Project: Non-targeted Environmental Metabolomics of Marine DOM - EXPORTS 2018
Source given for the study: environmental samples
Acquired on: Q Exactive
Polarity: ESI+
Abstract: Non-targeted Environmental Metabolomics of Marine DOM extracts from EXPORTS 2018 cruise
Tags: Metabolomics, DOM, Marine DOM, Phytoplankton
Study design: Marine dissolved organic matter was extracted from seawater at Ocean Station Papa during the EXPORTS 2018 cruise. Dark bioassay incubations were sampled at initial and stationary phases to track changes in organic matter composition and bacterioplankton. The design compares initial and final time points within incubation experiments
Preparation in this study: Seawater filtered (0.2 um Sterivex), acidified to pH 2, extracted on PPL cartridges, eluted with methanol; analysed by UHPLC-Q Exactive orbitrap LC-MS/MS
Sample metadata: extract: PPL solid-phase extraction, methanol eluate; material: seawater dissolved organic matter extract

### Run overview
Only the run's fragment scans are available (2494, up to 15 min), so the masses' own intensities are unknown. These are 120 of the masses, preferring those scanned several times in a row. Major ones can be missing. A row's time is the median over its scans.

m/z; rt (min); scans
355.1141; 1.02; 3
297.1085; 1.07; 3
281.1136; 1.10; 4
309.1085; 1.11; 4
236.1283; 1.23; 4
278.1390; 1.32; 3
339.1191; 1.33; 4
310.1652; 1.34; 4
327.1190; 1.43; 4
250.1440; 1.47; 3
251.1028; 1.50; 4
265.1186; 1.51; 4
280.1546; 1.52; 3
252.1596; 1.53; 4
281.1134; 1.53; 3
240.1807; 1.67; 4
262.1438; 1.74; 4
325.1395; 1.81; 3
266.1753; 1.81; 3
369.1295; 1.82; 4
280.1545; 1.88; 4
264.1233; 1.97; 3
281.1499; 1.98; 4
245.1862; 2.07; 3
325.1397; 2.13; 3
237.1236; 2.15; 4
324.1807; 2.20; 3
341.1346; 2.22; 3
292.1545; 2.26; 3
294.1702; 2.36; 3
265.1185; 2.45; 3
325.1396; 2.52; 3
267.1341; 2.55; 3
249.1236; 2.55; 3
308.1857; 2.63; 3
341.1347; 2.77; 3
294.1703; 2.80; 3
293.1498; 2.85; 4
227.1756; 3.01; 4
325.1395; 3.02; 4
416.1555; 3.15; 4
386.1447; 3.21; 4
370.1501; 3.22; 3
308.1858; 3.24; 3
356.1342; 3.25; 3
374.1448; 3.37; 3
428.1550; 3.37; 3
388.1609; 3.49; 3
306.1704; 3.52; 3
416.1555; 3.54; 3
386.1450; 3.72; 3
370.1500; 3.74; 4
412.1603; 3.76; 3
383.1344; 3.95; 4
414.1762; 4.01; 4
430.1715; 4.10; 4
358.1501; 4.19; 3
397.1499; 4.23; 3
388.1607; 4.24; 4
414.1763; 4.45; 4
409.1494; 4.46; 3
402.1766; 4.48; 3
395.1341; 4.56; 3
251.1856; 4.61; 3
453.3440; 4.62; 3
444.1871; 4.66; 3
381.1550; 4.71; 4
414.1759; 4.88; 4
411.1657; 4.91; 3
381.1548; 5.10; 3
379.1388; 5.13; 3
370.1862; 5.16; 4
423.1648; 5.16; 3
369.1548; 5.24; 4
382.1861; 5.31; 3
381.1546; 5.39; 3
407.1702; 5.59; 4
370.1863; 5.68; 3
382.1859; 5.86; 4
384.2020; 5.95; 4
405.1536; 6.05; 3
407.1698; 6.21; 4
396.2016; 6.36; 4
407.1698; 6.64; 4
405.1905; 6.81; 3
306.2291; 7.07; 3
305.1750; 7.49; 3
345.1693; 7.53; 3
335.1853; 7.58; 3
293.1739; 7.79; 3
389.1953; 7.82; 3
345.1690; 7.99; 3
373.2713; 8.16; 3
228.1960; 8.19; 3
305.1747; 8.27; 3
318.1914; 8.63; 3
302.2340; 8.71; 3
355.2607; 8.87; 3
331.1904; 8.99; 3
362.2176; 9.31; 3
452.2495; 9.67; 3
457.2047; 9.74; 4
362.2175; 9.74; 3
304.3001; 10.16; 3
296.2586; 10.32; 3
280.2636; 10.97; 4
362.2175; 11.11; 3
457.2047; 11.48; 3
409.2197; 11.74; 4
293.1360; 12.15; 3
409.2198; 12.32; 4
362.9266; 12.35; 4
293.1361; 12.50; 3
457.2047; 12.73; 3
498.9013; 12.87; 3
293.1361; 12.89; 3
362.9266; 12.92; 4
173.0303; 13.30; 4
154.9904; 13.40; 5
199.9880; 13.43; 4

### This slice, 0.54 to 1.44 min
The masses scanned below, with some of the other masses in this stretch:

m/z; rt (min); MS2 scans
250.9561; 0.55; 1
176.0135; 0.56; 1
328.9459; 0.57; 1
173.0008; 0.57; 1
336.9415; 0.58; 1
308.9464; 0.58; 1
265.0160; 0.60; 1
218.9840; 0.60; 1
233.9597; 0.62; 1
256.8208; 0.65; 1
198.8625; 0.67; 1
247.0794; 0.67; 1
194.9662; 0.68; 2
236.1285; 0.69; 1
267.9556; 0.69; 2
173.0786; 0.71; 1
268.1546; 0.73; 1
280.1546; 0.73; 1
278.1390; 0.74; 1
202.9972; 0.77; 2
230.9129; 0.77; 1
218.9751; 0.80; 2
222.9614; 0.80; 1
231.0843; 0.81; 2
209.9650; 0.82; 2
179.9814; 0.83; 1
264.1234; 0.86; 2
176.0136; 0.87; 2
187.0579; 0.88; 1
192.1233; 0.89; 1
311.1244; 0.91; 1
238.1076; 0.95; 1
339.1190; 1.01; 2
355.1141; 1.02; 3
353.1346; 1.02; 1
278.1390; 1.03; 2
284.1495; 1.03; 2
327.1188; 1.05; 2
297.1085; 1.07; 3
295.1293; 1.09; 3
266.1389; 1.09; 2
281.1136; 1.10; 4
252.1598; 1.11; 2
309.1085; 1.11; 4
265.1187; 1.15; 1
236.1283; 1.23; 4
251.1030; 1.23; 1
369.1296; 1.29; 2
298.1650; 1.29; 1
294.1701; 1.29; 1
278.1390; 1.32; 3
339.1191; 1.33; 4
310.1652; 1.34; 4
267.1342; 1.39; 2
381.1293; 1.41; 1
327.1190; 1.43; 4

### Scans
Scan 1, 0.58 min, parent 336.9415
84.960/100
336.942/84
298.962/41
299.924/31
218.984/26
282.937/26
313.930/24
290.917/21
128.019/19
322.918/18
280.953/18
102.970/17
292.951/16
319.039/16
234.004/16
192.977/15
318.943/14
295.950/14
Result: Likely inorganic or metal-containing ion. Estimated probability 0.80.

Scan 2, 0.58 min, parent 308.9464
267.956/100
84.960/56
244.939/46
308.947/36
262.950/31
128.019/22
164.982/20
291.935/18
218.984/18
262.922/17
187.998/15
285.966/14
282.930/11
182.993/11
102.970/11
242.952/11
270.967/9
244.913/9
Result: Likely inorganic or metal-containing ion. Estimated probability 0.65.

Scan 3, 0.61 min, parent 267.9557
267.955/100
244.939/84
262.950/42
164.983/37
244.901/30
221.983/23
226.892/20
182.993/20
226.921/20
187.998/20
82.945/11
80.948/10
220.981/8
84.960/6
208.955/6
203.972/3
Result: Likely inorganic or metal-containing ion. Estimated probability 0.80.

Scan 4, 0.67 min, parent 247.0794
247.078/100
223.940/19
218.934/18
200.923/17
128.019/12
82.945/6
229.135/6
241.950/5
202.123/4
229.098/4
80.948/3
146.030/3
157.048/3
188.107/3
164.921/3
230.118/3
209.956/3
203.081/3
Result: Unassigned.

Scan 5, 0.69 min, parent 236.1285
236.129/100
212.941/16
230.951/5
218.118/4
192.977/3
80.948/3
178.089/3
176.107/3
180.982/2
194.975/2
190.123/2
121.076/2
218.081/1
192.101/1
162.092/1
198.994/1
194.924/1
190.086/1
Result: Tentative composition C13H18NO3+. This scan alone may not settle the call.

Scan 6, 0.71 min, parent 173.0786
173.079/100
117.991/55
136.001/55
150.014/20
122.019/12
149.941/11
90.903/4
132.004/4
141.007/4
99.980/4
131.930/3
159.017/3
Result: Tentative composition C6H14NaO4+. This spectrum alone may not be enough to confirm it. Much of the strong signal is not assigned to this ion.

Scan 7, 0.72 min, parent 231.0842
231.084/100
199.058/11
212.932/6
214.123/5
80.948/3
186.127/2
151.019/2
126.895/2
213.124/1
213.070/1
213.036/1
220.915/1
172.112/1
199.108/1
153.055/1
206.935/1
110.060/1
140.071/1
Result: Losses from the precursor: CH4O to 199.058. Small ions: 140.071 C7H10NO2+, 110.060 C6H8NO+.

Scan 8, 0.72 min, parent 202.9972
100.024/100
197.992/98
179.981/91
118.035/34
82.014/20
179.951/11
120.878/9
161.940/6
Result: Reads as magnesium adduct ion (MgC4H7N2O4S+). Estimated probability 0.50.

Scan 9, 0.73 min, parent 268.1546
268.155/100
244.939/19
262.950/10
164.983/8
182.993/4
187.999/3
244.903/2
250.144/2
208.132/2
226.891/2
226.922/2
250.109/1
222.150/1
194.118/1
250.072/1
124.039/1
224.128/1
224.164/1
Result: Ion formula C14H22NO4+; adduct and structure open. This scan alone may not settle the call.

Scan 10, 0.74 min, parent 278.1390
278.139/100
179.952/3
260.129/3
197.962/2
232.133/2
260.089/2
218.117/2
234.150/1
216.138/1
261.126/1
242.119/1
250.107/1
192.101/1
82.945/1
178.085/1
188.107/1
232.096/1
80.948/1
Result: Tentative composition C15H20NO4+.

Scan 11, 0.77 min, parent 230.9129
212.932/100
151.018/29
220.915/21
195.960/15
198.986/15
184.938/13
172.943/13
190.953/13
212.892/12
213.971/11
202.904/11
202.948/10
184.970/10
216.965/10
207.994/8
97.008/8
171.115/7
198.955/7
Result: Likely inorganic or metal-containing ion. Estimated probability 0.65.

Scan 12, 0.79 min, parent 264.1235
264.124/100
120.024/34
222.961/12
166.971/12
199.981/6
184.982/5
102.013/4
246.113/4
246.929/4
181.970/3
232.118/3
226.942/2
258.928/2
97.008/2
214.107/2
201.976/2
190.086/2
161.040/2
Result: Tentative composition C14H18NO4+. This scan alone may not settle the call.

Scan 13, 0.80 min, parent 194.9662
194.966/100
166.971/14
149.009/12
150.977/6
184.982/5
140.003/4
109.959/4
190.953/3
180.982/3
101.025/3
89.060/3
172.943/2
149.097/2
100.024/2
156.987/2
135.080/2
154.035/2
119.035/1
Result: Losses from the precursor: CO to 166.971, CO2 to 150.977.

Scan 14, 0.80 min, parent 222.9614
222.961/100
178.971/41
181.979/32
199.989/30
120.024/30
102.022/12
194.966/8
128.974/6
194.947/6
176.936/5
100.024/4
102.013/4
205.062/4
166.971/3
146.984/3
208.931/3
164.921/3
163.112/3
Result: Losses from the precursor: CO to 194.966, CO2 to 178.971.

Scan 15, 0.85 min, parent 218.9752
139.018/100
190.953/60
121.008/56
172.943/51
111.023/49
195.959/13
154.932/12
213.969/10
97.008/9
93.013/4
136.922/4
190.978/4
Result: Likely inorganic or metal-containing ion. This scan alone may not settle the call. Estimated probability 0.78.

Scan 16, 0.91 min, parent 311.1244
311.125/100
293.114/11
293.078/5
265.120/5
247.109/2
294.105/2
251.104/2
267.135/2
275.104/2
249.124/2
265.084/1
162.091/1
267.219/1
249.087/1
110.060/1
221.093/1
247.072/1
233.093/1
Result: Tentative composition C14H19N2O6+. Estimated probability 0.81.
Peak formulas, by exact mass: 311.125 = C14H19N2O6+ (precursor); 293.114 = C14H17N2O5+ (H2O lost); 267.135 = C13H19N2O4+ (CO2 lost); 251.104 = C12H15N2O4+ (C2H4O2 lost); 249.124 = C13H17N2O3+ (CH2O3 lost); 249.087 = C12H13N2O4+ (C2H6O2 lost); 247.109 = C13H15N2O3+ (CH2O2 + H2O lost); 247.072 = C12H11N2O4+; 233.093 = C12H13N2O3+ (C2H6O3 lost); 221.093 = C11H13N2O3+ (C3H6O3 lost); 162.091 = C10H12NO+; 110.060 = C6H8NO+

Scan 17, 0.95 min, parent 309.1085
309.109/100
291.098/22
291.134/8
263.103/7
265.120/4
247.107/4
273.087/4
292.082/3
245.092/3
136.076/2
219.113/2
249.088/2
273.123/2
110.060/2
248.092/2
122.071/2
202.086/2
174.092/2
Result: Ion C14H17N2O6+, likely [M+H]+ of C14H16N2O6; structure open. Estimated probability 0.88.
Possible structures for C14H16N2O6 [M+H]+ (probability): Indicaxanthin, O=C([O-])C1=CC(=CC=[N+]2CCCC2C(=O)O)CC(C(=O)O)N1 10%; not listed 90%
Peak formulas, by exact mass: 309.109 = C14H17N2O6+ (precursor); 292.082 = C14H14NO6+ (NH3 lost); 291.098 = C14H15N2O5+ (H2O lost); 273.087 = C14H13N2O4+ (2 H2O lost); 263.103 = C13H15N2O4+ (CH2O2 lost); 249.088 = C12H13N2O4+ (C2H4O2 lost); 248.092 = C13H14NO4+ (CH3NO2 lost); 245.092 = C13H13N2O3+ (CH2O2 + H2O lost); 219.113 = C12H15N2O2+ (C2H2O4 lost); 202.086 = C12H12NO2+; 174.092 = C11H12NO+; 136.076 = C8H10NO+; 110.060 = C6H8NO+

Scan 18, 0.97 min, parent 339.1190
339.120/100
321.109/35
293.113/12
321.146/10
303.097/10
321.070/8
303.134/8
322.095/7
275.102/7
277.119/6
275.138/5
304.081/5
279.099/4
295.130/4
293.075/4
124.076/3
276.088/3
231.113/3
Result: Ion C15H19N2O7+, likely [M+H]+ of C15H18N2O7; structure open. Estimated probability 0.86.
Peak formulas, by exact mass: 339.120 = C15H19N2O7+ (precursor); 321.109 = C15H17N2O6+ (H2O lost); 303.097 = C15H15N2O5+ (2 H2O lost); 295.130 = C14H19N2O5+ (CO2 lost); 293.113 = C14H17N2O5+ (CH2O2 lost); 277.119 = C14H17N2O4+ (CH2O3 lost); 275.102 = C14H15N2O4+ (CH2O2 + H2O lost); 231.113 = C13H15N2O2+; 124.076 = C7H10NO+

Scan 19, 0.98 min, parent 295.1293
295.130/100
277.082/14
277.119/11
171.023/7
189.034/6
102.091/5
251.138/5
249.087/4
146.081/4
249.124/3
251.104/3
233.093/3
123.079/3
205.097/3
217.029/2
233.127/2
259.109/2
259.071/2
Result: Ion formula C14H19N2O5+; adduct and structure open.

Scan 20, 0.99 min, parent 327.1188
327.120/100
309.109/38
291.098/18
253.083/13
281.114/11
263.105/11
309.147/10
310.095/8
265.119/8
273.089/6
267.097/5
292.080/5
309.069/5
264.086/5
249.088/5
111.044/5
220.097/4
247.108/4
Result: Ion C14H19N2O7+, likely [M+H]+ of C14H18N2O7; structure open. Estimated probability 0.75.
Peak formulas, by exact mass: 327.120 = C14H19N2O7+ (precursor); 309.109 = C14H17N2O6+ (H2O lost); 291.098 = C14H15N2O5+ (2 H2O lost); 281.114 = C13H17N2O5+ (CH2O2 lost); 267.097 = C12H15N2O5+ (C2H4O2 lost); 265.119 = C13H17N2O4+ (CH2O3 lost); 253.083 = C11H13N2O5+ (C3H6O2 lost); 249.088 = C12H13N2O4+ (C2H6O3 lost); 247.108 = C13H15N2O3+ (CH4O4 lost); 220.097 = C12H14NO3+; 111.044 = C6H7O2+

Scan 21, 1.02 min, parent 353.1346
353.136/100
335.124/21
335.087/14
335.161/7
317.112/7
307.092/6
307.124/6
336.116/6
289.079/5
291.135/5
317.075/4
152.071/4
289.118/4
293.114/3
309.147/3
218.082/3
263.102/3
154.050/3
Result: Tentative composition C16H21N2O7+. Estimated probability 0.85.
Peak formulas, by exact mass: 353.136 = C16H21N2O7+ (precursor); 335.124 = C16H19N2O6+ (H2O lost); 307.092 = C14H15N2O6+ (C2H6O lost); 293.114 = C14H17N2O5+ (C2H4O2 lost); 291.135 = C15H19N2O4+ (CH2O3 lost); 289.118 = C15H17N2O4+ (CH2O2 + H2O lost); 218.082 = C12H12NO3+; 154.050 = C7H8NO3+; 152.071 = C8H10NO2+

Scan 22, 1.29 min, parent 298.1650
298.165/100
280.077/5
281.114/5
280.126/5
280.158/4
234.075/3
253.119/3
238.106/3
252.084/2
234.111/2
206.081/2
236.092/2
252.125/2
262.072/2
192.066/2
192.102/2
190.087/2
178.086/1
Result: Tentative composition C15H24NO5+. This ion alone may not settle the call.

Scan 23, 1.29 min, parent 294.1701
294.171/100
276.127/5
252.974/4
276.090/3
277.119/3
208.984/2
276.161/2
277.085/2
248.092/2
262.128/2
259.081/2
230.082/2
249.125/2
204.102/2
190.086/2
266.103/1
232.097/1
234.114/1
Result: Tentative composition C16H24NO4+.

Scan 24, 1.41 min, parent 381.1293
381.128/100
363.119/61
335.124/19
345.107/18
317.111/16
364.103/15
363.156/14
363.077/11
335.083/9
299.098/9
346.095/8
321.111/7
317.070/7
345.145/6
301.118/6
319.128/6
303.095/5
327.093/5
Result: Likely metal adduct ion. Estimated probability 0.64.

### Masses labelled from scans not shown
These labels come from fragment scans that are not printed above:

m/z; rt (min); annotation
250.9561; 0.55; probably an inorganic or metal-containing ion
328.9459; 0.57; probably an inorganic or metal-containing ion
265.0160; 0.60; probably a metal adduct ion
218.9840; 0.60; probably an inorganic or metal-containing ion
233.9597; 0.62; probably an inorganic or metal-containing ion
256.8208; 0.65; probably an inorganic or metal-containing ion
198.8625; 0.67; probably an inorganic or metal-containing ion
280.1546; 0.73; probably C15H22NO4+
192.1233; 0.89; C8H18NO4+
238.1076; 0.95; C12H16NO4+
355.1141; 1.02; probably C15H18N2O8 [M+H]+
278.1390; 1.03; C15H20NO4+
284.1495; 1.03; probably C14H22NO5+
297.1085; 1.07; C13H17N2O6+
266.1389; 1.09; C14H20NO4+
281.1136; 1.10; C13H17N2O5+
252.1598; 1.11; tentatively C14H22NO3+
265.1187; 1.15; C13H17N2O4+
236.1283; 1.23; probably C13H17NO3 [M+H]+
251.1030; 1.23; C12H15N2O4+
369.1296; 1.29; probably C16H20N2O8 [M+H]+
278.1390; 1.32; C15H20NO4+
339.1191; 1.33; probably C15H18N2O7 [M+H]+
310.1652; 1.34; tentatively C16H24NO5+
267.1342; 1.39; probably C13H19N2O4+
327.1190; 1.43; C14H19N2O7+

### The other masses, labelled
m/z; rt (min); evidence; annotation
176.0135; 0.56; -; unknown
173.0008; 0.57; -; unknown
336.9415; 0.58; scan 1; probably an inorganic or metal-containing ion
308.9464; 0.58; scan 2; probably an inorganic or metal-containing ion
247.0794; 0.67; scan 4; unknown
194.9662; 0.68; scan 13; unknown
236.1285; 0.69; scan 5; tentatively C13H18NO3+
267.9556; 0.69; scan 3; probably an inorganic or metal-containing ion
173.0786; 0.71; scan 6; tentatively C6H14NaO4+ (the spectrum may be mixed)
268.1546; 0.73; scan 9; probably C14H22NO4+
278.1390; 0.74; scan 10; tentatively C15H20NO4+
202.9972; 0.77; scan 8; probably a magnesium adduct ion
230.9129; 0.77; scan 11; probably an inorganic or metal-containing ion
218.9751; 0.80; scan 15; probably an inorganic or metal-containing ion
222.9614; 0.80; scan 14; unknown
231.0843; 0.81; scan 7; unknown
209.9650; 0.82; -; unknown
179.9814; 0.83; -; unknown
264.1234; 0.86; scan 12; tentatively C14H18NO4+
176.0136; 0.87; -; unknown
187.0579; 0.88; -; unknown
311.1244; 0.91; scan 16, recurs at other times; tentatively C14H19N2O6+ (perhaps background, or a peak's tail)
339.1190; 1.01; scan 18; probably C15H18N2O7 [M+H]+
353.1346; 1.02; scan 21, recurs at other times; tentatively C16H21N2O7+ (perhaps background, or a peak's tail)
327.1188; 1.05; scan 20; probably C14H18N2O7 [M+H]+
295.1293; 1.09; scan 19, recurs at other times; probably C14H19N2O5+ (perhaps background, or a peak's tail)
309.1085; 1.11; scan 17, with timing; probably [M+H-H2O]+ of the molecule that gives 327.1188 (C14H18N2O7)
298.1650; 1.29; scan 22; tentatively C15H24NO5+
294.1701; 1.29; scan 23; tentatively C16H24NO4+
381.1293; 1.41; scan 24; probably a metal adduct ion

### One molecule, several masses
- At 1.05 min, 2 masses probably come from one molecule, C14H18N2O7: 327.1188 [M+H]+ and 309.1085 [M+H-H2O]+.